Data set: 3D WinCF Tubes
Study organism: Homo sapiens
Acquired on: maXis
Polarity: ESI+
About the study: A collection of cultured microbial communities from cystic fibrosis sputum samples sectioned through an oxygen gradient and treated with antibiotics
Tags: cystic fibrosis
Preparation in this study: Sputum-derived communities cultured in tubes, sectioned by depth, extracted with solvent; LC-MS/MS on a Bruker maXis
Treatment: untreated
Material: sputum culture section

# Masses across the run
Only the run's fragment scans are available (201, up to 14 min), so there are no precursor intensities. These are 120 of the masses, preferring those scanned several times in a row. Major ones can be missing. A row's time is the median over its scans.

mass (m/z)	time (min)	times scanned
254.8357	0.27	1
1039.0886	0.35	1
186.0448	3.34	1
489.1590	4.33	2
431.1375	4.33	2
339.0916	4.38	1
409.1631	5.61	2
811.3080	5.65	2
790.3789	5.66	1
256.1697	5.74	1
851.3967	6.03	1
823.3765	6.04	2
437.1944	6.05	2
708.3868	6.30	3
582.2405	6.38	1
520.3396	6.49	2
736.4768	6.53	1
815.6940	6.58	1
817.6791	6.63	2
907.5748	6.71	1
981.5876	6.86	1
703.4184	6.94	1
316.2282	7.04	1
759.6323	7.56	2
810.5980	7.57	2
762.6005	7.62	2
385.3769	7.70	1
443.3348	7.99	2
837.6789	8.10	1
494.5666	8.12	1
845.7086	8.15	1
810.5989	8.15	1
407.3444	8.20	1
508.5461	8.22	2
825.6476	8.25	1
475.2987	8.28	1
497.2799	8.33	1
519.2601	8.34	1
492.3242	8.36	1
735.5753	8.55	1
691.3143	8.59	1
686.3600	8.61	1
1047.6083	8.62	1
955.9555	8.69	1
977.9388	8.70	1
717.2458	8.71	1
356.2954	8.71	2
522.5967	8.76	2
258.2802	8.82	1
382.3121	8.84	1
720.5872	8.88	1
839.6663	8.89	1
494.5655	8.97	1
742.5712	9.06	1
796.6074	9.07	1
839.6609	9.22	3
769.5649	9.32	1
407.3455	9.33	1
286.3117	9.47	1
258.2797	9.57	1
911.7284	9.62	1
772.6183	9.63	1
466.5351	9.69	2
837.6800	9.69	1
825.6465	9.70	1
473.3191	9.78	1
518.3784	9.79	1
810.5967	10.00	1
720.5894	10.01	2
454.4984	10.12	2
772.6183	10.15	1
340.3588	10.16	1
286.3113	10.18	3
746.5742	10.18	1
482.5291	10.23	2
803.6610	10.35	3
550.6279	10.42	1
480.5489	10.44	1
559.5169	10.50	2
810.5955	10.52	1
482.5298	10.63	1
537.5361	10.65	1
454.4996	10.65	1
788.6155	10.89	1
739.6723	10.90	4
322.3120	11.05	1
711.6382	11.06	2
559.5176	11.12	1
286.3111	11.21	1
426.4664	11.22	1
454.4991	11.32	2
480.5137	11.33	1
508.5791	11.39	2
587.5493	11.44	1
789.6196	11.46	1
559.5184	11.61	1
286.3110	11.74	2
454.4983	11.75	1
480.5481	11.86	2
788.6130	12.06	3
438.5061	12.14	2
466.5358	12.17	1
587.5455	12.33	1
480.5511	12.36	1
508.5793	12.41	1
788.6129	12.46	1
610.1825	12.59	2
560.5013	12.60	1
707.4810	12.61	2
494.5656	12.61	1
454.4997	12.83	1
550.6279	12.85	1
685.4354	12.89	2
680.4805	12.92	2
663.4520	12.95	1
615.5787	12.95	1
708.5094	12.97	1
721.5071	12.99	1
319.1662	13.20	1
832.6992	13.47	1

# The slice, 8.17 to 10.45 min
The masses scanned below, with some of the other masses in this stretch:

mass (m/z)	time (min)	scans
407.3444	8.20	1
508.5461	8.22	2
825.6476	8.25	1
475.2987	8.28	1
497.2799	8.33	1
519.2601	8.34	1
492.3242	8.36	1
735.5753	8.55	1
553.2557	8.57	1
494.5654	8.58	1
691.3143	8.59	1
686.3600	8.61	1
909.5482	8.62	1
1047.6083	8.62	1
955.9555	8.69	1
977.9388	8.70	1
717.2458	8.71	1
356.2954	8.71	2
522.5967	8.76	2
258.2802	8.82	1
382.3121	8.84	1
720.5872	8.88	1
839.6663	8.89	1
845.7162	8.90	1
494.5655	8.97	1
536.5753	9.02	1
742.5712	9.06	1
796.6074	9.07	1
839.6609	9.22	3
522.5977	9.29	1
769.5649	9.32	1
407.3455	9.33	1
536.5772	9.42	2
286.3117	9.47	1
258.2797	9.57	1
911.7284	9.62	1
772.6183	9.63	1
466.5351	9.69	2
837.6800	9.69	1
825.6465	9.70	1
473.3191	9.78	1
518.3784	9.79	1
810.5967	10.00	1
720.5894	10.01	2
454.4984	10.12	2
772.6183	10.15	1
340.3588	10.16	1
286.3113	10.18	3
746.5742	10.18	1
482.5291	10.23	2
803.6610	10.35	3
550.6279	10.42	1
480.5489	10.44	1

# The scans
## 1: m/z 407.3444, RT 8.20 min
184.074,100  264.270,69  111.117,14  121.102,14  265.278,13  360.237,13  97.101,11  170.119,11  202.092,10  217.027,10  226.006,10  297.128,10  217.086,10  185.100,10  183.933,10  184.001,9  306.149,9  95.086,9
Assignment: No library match. No formula scored well. By mass alone: 111.117 C8H15+, 97.101 C7H13+, 95.086 C7H11+.

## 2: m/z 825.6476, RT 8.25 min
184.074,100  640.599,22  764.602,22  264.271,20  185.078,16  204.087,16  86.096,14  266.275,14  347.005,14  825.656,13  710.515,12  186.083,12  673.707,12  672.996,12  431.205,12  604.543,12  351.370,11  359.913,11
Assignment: Ion formula probably C47H90N2O7P+.
Peaks: 86.096 C5H12N+; 351.370 C23H47N2+; 604.543 C35H75NO4P+; 640.599 C43H78NO2+ (C4H12NO5P lost); 710.515 C40H73NO7P+ (C7H17N lost)

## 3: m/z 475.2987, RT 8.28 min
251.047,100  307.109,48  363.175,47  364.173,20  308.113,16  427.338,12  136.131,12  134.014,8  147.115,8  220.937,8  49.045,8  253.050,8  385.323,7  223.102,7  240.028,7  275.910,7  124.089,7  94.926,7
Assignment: Ion formula probably C28H44O4P+.

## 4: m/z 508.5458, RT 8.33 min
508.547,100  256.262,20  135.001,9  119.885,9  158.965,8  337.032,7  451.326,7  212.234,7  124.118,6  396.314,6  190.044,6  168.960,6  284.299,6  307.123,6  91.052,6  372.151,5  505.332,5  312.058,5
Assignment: Ion formula probably C34H70NO+. This scan alone may not settle the call.

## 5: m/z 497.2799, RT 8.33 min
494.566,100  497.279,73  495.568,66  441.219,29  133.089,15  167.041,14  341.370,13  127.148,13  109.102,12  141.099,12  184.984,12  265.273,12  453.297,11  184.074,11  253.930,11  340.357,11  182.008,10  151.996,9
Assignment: Ion formula probably C30H38N2NaO3+. Another ion of the same compound would help confirm this. Much of the strong signal is not assigned to this ion.

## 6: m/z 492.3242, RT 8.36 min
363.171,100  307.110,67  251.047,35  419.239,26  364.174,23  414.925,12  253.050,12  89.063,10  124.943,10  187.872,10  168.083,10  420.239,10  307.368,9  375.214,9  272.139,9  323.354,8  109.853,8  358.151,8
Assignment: Ion formula probably C30H42N3O3+. This scan alone may not settle the call.

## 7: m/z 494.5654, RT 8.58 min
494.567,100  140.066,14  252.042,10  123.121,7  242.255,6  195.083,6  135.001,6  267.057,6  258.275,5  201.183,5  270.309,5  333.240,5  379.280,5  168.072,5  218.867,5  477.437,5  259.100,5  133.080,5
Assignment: Ion formula probably C34H72N+.

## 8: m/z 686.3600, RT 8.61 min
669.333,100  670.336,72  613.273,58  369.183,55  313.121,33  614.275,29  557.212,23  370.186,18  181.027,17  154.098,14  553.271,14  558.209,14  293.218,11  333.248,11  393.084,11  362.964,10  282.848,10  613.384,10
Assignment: C34H58NO9P2+; most likely C34H54O9P2 as [M+NH4]+. No structure assigned. This scan alone may not settle the call. Confidence 0.72.
Peaks: 393.084 C15H23O8P2+; 669.333 C34H55O9P2+ (NH3 lost)

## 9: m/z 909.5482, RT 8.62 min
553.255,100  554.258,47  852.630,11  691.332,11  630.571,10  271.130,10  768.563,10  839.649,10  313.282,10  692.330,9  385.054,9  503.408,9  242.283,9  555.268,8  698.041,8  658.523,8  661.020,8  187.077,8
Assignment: Tentatively the lipid PI 38:4 (C47H83O13P, [M+Na]+). This scan alone may not settle the call. Confidence 0.69.

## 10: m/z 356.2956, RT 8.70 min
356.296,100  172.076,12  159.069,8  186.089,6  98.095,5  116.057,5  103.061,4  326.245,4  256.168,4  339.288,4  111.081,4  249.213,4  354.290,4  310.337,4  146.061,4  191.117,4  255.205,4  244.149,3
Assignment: Ion formula probably C24H38NO+. This scan alone may not settle the call.

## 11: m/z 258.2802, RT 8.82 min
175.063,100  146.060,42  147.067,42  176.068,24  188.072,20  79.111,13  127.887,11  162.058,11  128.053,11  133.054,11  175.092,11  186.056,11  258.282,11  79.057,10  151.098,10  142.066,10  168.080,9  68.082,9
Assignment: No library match. No formula scored well.

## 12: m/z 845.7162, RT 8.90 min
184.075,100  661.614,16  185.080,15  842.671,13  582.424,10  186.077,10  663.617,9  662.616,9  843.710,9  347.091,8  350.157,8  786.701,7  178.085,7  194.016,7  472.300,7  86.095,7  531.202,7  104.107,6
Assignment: Tentatively the lipid PC O-40:2 (C48H94NO7P, [M+NH4]+). This scan alone may not settle the call. Confidence 0.68.
Peaks: 104.107 C5H14NO+; 178.085 C10H12NO2+; 661.614 C43H81O4+

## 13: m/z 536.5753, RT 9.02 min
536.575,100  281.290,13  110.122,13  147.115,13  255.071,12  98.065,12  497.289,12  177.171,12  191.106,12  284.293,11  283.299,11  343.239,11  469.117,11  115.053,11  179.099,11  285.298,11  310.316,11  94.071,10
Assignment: Ion formula probably C36H74NO+. This scan alone may not settle the call. Much of the strong signal is not assigned to this ion.

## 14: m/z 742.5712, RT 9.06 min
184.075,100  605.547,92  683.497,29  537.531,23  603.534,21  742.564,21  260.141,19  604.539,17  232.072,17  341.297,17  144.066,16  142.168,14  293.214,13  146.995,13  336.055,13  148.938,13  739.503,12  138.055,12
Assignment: Tentatively the lipid PC O-34:2;O (C42H82NO8P, [M+H-H2O]+). Confidence 0.57.
Peaks: 138.055 C7H8NO2+; 144.066 C6H10NO3+; 184.075 C12H10NO+; 232.072 C9H15NO4P+; 603.534 C39H71O4+ (C3H10NO3P lost); 604.539 C35H75NO4P+ (C7H6O3 lost); 605.547 C39H73O4+ (C3H8NO3P lost); 683.497 C39H72O7P+ (C3H9N lost); 742.564 C42H81NO7P+ precursor

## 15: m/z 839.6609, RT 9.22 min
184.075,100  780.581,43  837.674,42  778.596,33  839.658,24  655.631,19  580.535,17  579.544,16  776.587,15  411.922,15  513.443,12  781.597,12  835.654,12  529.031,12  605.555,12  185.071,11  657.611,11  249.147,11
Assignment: Ion formula probably C48H92N2O7P+. This scan alone may not settle the call. Confidence 0.79.
Peaks: 184.075 C12H10NO+; 249.147 C15H21O3+; 776.587 C46H83NO6P+; 780.581 C45H83NO7P+ (C3H9N lost); 839.658 C48H92N2O7P+ precursor

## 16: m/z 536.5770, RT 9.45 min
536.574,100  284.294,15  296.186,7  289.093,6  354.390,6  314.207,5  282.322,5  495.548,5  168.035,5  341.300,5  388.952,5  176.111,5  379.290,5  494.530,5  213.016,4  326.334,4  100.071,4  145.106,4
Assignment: Ion formula probably C36H74NO+.

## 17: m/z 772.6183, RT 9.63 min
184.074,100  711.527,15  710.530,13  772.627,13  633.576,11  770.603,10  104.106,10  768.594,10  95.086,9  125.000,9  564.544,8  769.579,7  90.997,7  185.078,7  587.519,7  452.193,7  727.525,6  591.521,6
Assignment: Likely the lipid PC O-36:2 (C44H86NO7P, [M+H]+). Confidence 0.76.
Peaks: 95.086 C7H11+; 104.106 C5H14NO+; 125.000 C2H6O4P+; 772.627 C44H87NO7P+ precursor

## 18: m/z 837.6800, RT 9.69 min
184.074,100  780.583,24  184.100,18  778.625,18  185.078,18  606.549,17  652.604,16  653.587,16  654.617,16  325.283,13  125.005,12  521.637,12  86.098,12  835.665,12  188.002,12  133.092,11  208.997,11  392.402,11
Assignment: Ion formula probably C47H95N2NaO6P+. Another ion of the same compound would help confirm this. Confidence 0.61.

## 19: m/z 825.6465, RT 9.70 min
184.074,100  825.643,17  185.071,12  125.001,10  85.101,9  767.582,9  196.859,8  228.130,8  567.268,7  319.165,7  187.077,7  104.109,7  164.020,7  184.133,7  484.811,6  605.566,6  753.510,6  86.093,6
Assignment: Ion formula probably C47H90N2O7P+. Confidence 0.79.
Peaks: 85.101 C6H13+; 184.133 C10H18NO2+; 605.566 C36H78O4P+; 825.643 C47H90N2O7P+ precursor

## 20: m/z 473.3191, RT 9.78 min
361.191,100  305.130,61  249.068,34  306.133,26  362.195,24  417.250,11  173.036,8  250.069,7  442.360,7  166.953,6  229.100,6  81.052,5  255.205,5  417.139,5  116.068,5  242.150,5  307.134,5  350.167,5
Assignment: C29H46O3P+; most likely C29H45O3P as [M+H]+. No structure assigned. Confidence 0.89.
Peaks: 173.036 C7H10O3P+; 305.130 C17H22O3P+ (C12H24 lost); 361.191 C21H30O3P+ (C8H16 lost); 417.250 C25H38O3P+ (C4H8 lost)
Structure candidates for C29H45O3P [M+H]+, most likely first: CC(C)(C)c1ccc(OP(C)(=O)Oc2ccc(C(C)(C)C)cc2C(C)(C)C)c(C(C)(C)C)c1 (0.25); bis(2,4-ditert-butylphenyl) methyl phosphite, COP(Oc1ccc(C(C)(C)C)cc1C(C)(C)C)Oc1ccc(C(C)(C)C)cc1C(C)(C)C (0.14); Cc1cc(C(C)(C)C)c(OP(O)Oc2ccc(C(C)(C)C)cc2C(C)(C)C)c(C(C)(C)C)c1 (0.11); something else (0.50)

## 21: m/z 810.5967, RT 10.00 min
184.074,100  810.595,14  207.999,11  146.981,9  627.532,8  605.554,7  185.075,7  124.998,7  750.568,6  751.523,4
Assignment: Likely the lipid PC 38:4 (C46H84NO8P, [M+H]+). Confidence 0.77.
Peaks: 124.998 C2H6O4P+; 207.999 C5H7NO6P+; 627.532 C41H71O4+ (C5H14NO4P lost); 751.523 C43H76O8P+ (C3H9N lost); 810.595 C46H85NO8P+ precursor

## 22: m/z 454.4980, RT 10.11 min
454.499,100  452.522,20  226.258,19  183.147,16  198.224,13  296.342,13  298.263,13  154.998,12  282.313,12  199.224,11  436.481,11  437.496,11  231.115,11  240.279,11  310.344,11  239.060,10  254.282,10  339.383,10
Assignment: Ion formula probably C30H64NO+. This scan alone may not settle the call.

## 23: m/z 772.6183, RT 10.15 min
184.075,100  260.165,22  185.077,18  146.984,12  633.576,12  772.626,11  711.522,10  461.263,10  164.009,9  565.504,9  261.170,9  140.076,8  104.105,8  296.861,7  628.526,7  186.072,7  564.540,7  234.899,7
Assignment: Likely the lipid PC O-36:2 (C44H86NO7P, [M+H]+). Confidence 0.75.
Peaks: 146.984 C4H4O4P+; 164.009 C4H7NO4P+; 184.075 C12H10NO+; 260.165 C16H22NO2+; 461.263 C23H42O7P+; 772.626 C44H87NO7P+ precursor

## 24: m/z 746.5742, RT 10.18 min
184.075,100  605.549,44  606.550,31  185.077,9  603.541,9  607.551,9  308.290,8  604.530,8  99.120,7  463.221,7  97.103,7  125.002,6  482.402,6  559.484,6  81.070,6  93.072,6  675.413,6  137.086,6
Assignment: Ion formula probably C41H81NO8P+. Confidence 0.87.
Peaks: 81.070 C6H9+; 184.075 C12H10NO+; 559.484 C33H68O4P+ (C8H13NO4 lost); 604.530 C38H70NO4+; 605.549 C39H73O4+ (C2H8NO4P lost)

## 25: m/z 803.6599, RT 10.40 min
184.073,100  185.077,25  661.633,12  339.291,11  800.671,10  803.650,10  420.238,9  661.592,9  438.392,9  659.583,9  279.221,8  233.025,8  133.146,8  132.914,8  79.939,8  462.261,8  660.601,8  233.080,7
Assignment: Ion formula probably C45H92N2O7P+.
Peaks: 184.073 C5H15NO4P+; 233.080 C13H13O4+; 438.392 C27H52NO3+; 660.601 C39H83NO4P+ (C6H9NO3 lost)

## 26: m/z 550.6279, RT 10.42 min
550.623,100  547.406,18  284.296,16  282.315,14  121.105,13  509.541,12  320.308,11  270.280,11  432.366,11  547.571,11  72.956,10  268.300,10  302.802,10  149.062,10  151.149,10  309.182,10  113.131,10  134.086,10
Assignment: Ion formula probably C38H80N+. This scan alone may not settle the call.

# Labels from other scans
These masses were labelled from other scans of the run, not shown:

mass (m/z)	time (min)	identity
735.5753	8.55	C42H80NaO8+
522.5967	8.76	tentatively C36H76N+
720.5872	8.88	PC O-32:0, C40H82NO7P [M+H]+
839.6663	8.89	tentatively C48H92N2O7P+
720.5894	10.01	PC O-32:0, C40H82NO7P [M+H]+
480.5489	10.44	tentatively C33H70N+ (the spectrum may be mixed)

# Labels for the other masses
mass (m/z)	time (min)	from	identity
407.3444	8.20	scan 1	unknown
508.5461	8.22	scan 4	tentatively C34H70NO+
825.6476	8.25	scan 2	tentatively C47H90N2O7P+
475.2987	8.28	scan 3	tentatively C28H44O4P+
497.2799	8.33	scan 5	tentatively C30H38N2NaO3+ (the spectrum may be mixed)
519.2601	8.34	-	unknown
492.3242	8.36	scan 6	tentatively C30H42N3O3+
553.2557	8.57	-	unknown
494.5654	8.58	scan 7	tentatively C34H72N+
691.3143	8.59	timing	probably [M+Na]+ of the molecule that gives 686.3600 (C34H54O9P2)
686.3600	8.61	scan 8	probably C34H54O9P2 [M+NH4]+
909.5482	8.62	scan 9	tentatively PI 38:4, C47H83O13P [M+Na]+
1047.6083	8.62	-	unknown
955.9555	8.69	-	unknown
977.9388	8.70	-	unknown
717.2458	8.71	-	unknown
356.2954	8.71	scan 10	tentatively C24H38NO+
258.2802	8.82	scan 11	unknown
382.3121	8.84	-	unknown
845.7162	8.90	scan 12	tentatively PC O-40:2, C48H94NO7P [M+NH4]+
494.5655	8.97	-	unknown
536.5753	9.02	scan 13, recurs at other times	tentatively C36H74NO+ (the spectrum may be mixed) (perhaps background, or a peak's tail)
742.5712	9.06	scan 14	tentatively PC O-34:2;O, C42H82NO8P [M+H-H2O]+
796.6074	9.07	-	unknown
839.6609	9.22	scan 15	tentatively C48H92N2O7P+
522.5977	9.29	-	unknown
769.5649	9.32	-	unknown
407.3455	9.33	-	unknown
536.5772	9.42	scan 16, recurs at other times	tentatively C36H74NO+ (perhaps background, or a peak's tail)
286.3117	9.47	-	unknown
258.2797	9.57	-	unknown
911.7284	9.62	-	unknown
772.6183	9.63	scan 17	likely PC O-36:2, C44H86NO7P [M+H]+
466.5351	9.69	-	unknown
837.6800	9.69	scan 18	tentatively C47H95N2NaO6P+
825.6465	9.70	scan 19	tentatively C47H90N2O7P+
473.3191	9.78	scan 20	probably C29H45O3P [M+H]+
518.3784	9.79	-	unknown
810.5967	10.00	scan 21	likely PC 38:4, C46H84NO8P [M+H]+
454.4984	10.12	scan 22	tentatively C30H64NO+
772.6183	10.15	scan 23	likely PC O-36:2, C44H86NO7P [M+H]+
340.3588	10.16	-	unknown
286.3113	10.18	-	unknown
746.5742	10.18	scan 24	tentatively C41H81NO8P+
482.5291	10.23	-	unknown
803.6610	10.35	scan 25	tentatively C45H92N2O7P+
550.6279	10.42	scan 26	tentatively C38H80N+

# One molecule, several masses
- At 8.61 min, 2 masses probably come from one molecule, C34H54O9P2: 686.3600 [M+NH4]+ and 691.3143 [M+Na]+.